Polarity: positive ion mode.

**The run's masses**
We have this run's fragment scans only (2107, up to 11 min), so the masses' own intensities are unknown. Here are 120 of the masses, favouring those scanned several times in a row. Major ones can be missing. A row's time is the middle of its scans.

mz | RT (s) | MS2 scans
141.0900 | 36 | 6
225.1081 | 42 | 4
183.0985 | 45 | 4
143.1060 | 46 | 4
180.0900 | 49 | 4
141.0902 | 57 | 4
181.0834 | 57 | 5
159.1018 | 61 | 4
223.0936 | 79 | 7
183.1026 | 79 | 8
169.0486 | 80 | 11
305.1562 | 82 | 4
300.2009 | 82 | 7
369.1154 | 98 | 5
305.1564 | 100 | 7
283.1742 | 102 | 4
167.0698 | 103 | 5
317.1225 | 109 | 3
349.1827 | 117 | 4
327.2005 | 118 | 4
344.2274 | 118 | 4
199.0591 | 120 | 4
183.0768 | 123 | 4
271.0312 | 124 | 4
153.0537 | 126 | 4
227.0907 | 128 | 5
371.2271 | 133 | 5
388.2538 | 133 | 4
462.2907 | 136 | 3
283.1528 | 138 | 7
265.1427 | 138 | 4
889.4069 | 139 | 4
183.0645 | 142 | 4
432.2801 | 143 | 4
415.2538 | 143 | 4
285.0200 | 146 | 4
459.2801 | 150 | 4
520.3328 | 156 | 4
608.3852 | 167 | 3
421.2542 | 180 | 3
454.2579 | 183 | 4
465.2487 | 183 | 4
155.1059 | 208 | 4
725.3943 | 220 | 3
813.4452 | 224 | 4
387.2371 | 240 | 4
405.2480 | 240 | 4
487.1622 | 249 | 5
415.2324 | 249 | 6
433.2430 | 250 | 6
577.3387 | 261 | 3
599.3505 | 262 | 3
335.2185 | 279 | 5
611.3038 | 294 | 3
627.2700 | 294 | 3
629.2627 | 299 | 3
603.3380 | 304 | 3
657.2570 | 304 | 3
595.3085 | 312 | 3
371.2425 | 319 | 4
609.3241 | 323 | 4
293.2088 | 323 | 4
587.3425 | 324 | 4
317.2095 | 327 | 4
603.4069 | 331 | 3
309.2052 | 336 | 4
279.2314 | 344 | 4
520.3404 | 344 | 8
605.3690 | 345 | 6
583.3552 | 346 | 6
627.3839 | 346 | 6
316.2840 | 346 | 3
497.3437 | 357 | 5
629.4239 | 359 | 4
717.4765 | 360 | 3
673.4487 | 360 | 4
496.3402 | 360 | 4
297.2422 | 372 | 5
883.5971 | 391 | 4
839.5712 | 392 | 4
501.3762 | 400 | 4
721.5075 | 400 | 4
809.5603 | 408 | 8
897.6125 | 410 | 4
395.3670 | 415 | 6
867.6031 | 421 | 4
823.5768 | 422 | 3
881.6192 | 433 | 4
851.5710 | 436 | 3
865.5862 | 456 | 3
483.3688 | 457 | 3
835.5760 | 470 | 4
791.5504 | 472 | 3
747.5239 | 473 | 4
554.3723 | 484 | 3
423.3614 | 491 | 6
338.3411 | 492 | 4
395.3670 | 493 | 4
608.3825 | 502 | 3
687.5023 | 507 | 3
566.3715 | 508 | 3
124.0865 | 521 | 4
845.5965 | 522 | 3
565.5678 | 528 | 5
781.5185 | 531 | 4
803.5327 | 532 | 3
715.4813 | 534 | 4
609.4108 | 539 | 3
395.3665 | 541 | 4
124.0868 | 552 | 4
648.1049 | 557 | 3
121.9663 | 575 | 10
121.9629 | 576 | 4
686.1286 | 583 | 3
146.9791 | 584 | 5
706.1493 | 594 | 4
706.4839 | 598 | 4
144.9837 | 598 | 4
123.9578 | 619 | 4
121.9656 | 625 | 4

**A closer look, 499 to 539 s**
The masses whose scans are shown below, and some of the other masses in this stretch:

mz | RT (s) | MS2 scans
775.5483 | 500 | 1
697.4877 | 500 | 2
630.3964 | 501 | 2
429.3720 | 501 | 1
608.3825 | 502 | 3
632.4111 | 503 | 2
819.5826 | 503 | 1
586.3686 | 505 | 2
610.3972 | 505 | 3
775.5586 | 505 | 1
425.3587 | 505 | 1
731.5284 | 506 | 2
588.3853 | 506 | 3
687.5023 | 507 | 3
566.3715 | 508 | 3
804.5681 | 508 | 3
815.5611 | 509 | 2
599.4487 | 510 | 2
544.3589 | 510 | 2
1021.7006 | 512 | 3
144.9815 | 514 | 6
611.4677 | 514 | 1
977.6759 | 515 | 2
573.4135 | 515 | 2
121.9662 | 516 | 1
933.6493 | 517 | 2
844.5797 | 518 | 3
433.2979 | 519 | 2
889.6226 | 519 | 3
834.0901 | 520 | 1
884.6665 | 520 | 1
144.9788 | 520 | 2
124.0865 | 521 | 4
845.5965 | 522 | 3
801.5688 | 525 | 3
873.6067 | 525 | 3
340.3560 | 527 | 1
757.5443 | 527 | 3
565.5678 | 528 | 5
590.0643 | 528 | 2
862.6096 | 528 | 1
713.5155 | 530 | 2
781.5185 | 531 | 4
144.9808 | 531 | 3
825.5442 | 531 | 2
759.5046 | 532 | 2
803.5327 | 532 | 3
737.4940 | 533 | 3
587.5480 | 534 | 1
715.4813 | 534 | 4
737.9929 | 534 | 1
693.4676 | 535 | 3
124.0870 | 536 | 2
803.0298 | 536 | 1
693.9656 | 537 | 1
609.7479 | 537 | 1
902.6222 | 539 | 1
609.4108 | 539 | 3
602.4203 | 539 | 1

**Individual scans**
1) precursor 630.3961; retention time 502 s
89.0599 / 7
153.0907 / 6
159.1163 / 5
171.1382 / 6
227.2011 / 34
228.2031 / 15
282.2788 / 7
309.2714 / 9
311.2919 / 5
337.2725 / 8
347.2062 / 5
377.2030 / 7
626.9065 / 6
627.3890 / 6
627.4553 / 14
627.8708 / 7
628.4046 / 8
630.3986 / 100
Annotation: Small ions: 159.1163 C12H15+, 153.0907 C9H13O2+, 89.0599 C4H9O2+. Often a marker: 89.0599 (polyethylene glycol unit); isomers are possible.

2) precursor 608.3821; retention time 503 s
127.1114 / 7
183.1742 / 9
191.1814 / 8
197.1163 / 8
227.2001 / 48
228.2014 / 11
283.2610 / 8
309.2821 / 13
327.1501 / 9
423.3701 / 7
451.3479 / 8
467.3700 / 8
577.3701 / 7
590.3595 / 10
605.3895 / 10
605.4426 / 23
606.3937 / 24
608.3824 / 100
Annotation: Small ions: 127.1114 C8H15O+.

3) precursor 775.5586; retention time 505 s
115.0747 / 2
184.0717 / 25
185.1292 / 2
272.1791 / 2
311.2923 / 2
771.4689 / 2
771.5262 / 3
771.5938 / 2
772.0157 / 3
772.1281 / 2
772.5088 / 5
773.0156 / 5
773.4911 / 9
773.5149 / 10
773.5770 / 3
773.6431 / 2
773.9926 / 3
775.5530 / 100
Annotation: Best ion formula, uncertain: C41H80N2O9P+.

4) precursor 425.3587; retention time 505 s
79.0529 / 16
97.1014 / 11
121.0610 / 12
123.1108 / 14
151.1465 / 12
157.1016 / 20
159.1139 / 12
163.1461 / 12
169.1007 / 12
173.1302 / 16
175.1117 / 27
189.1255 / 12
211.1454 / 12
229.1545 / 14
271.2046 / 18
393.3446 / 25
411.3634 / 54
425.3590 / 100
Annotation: Best ion formula, uncertain: C24H50NaO4+. This ion alone may not settle the call.

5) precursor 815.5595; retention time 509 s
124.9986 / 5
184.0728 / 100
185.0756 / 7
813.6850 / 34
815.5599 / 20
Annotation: Best ion formula, uncertain: C42H82NNaO10P+. What was isolated is the M+1 isotope of that ion. (p = 0.60)

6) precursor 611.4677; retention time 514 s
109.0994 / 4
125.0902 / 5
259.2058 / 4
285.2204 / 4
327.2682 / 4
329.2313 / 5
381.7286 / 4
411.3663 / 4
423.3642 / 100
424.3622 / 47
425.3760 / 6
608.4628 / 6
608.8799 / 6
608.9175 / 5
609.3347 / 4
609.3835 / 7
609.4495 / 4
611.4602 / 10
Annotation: Best ion formula, uncertain: C39H63O5+. A better scan would help confirm this.

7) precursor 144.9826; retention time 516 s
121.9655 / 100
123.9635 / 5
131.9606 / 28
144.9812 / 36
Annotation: Reads as inorganic or metal-containing ion. (p = 0.80)

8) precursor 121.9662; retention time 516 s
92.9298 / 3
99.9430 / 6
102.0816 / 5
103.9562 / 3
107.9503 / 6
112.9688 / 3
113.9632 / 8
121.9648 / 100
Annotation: Reads as inorganic or metal-containing ion. (p = 0.65)

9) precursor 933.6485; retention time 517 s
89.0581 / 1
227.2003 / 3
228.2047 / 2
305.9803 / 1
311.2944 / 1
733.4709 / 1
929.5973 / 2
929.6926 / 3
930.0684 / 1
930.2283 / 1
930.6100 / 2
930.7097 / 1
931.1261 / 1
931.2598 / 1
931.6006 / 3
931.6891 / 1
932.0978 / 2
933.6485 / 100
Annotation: Best ion formula, uncertain: C48H94NaO15+. This ion alone may not settle the call.

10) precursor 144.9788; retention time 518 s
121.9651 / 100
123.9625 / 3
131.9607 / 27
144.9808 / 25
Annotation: Reads as inorganic or metal-containing ion. A better scan would help confirm this. (p = 0.78)

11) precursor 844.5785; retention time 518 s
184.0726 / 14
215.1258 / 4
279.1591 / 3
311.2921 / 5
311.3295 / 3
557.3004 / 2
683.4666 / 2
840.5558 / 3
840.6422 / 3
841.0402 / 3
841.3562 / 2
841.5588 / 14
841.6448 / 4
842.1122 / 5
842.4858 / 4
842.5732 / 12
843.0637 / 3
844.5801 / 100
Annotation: Best ion formula, uncertain: C47H84NNaO8P+. This ion alone may not settle the call.

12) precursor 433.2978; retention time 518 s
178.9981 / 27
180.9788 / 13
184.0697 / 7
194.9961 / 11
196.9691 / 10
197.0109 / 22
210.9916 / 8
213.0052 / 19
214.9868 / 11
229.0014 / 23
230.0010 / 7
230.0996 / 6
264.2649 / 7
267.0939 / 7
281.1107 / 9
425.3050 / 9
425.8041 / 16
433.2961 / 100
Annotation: Unassigned.

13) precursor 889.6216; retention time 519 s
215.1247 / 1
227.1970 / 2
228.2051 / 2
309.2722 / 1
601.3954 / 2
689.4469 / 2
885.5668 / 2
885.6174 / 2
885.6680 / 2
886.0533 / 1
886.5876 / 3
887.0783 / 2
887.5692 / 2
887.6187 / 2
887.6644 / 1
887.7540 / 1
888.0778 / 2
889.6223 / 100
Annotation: Best ion formula, uncertain: C46H90NaO14+. A better scan would help confirm this.

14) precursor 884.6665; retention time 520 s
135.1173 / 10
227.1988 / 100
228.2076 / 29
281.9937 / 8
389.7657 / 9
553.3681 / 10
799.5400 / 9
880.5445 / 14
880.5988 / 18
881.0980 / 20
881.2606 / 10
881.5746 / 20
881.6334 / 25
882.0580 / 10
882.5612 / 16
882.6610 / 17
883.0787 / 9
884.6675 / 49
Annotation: Best ion formula, uncertain: C46H94NO14+. A better scan would help confirm this.

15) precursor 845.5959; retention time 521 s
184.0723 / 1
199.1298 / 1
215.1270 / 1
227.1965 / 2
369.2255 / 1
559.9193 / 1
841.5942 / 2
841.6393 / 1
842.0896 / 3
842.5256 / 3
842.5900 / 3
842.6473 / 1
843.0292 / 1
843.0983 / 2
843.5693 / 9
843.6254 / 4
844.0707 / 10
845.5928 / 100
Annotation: Best ion formula, uncertain: C44H86NaO13+. A better scan would help confirm this.

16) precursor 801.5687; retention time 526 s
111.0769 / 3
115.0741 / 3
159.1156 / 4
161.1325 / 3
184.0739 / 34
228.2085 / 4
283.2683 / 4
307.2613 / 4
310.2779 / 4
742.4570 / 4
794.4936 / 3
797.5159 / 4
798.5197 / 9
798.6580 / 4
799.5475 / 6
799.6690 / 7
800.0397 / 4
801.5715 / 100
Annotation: Small ions: 161.1325 C12H17+, 159.1156 C12H15+.

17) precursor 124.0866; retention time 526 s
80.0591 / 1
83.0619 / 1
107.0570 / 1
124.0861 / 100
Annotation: Best ion formula, uncertain: C6H10N3+.

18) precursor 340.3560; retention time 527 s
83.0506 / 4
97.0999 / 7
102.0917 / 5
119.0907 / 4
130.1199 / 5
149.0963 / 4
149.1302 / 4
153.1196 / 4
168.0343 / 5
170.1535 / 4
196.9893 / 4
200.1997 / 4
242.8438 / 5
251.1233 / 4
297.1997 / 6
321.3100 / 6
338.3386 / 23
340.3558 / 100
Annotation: Best ion formula, uncertain: C22H46NO+. A better scan would help confirm this.

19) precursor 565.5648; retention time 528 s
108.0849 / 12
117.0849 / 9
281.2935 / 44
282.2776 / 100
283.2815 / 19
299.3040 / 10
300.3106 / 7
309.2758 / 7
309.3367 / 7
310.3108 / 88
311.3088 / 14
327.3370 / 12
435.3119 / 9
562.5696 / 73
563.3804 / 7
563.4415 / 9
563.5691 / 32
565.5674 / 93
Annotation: [M+H]+ of C36H72N2O2; probably N-[2-(hexadecanoylamino)ethyl]octadecanamide, CCCCCCCCCCCCCCCCCC(=O)NCCNC(=O)CCCCCCCCCCCCCCC or a near isomer.

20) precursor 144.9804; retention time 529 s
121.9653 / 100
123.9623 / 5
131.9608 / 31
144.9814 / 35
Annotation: Reads as inorganic or metal-containing ion. (p = 0.80)

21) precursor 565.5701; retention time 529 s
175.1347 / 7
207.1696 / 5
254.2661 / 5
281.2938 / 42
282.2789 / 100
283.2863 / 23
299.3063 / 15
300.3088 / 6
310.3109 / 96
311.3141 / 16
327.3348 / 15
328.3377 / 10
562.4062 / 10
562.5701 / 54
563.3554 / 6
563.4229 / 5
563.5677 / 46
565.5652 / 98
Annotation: [M+H]+ of C36H72N2O2; probably N-[2-(hexadecanoylamino)ethyl]octadecanamide, CCCCCCCCCCCCCCCCCC(=O)NCCNC(=O)CCCCCCCCCCCCCCC or a near isomer.

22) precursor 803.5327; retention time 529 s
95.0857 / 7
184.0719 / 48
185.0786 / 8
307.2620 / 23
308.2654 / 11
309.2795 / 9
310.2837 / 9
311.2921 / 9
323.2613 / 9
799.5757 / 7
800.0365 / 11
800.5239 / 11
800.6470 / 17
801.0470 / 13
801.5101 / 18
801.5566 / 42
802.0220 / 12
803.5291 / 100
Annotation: A weak lead: PE 40:9, C45H72NO8P, [M+NH4]+.

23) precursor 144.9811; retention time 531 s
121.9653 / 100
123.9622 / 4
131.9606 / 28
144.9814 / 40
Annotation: Reads as inorganic or metal-containing ion. (p = 0.80)

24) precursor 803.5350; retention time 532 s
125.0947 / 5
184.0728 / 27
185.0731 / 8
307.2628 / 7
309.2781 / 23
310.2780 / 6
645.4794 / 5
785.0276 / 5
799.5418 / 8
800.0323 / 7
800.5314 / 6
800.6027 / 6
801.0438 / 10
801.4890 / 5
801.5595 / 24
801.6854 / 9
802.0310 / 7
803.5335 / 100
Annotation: Not annotated.

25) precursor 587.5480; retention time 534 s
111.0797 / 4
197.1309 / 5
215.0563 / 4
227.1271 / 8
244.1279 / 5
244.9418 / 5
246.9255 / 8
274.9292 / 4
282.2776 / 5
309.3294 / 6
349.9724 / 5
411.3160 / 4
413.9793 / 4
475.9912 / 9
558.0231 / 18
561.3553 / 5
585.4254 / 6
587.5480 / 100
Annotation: The ion is C36H72N2NaO2+. This ion alone may not settle the call.

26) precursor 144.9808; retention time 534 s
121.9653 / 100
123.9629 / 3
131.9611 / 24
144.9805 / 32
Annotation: Reads as inorganic or metal-containing ion. (p = 0.80)

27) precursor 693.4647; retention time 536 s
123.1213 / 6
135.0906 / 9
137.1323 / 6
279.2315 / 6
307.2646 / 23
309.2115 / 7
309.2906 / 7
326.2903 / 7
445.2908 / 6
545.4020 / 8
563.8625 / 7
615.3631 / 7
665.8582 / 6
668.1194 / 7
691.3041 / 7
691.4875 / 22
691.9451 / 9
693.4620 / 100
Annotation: Small ions: 137.1323 C10H17+, 135.0906 C8H11N2+.

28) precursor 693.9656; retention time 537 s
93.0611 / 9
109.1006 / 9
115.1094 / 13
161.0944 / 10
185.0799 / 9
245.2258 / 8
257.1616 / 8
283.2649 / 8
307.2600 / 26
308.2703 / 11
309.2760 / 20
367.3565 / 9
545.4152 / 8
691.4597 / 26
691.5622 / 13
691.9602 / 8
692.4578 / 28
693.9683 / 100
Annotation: Small ions: 109.1006 C8H13+.

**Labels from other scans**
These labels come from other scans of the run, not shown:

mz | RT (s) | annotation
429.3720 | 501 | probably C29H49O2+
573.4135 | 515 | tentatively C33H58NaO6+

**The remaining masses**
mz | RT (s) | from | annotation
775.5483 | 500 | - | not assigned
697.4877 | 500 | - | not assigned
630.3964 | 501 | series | probably an ethoxylated polymer, in a series with steps of C2H4O
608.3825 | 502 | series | probably an ethoxylated polymer, in a series with steps of C2H4O
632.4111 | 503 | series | probably an ethoxylated polymer, in a series with steps of C2H4O
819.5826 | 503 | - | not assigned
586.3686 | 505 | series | probably an ethoxylated polymer, in a series with steps of C2H4O
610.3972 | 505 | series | probably an ethoxylated polymer, in a series with steps of C2H4O
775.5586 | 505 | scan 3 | tentatively C41H80N2O9P+
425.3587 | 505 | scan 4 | tentatively C24H50NaO4+
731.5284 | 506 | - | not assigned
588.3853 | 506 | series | probably an ethoxylated polymer, in a series with steps of C2H4O
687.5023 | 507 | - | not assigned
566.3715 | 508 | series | probably an ethoxylated polymer, in a series with steps of C2H4O
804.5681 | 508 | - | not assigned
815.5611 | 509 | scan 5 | perhaps an isotope peak of C42H82NNaO10P+
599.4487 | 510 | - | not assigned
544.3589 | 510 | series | probably an ethoxylated polymer, in a series with steps of C2H4O
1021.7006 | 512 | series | probably an ethoxylated polymer, in a series with steps of C2H4O
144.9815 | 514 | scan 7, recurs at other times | probably an inorganic or metal-containing ion (perhaps background, or a peak's tail)
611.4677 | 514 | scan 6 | tentatively C39H63O5+
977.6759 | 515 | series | probably an ethoxylated polymer, in a series with steps of C2H4O
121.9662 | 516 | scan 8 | probably an inorganic or metal-containing ion
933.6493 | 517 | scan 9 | tentatively C48H94NaO15+, in a PEG-type series, so probably a contaminant
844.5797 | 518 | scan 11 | tentatively C47H84NNaO8P+
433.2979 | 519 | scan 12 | not assigned
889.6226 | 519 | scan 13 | tentatively C46H90NaO14+, in a PEG-type series, so probably a contaminant
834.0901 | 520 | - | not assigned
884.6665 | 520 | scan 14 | tentatively C46H94NO14+
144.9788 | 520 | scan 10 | probably an inorganic or metal-containing ion
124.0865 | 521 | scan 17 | tentatively C6H10N3+
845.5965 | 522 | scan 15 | tentatively C44H86NaO13+, in a PEG-type series, so probably a contaminant
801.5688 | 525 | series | probably an ethoxylated polymer, in a series with steps of C2H4O
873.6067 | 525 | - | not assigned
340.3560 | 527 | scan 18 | tentatively C22H46NO+
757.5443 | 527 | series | probably an ethoxylated polymer, in a series with steps of C2H4O
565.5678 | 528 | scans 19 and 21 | likely N-[2-(hexadecanoylamino)ethyl]octadecanamide or an isomer, C36H72N2O2 [M+H]+, usually a lab contaminant
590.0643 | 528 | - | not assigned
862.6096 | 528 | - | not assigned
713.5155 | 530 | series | probably an ethoxylated polymer, in a series with steps of C2H4O
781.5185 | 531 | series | probably an ethoxylated polymer, in a series with steps of C2H4O
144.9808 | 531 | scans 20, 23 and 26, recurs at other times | probably an inorganic or metal-containing ion (perhaps background, or a peak's tail)
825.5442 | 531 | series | probably an ethoxylated polymer, in a series with steps of C2H4O
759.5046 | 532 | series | probably an ethoxylated polymer, in a series with steps of C2H4O
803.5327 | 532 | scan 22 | tentatively PE 40:9, C45H72NO8P [M+NH4]+
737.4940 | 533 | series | probably an ethoxylated polymer, in a series with steps of C2H4O
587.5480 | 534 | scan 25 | probably C36H72N2NaO2+
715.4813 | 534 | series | probably an ethoxylated polymer, in a series with steps of C2H4O
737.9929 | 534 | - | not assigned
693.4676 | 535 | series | probably an ethoxylated polymer, in a series with steps of C2H4O
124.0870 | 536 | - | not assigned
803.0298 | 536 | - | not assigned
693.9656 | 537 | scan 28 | not assigned
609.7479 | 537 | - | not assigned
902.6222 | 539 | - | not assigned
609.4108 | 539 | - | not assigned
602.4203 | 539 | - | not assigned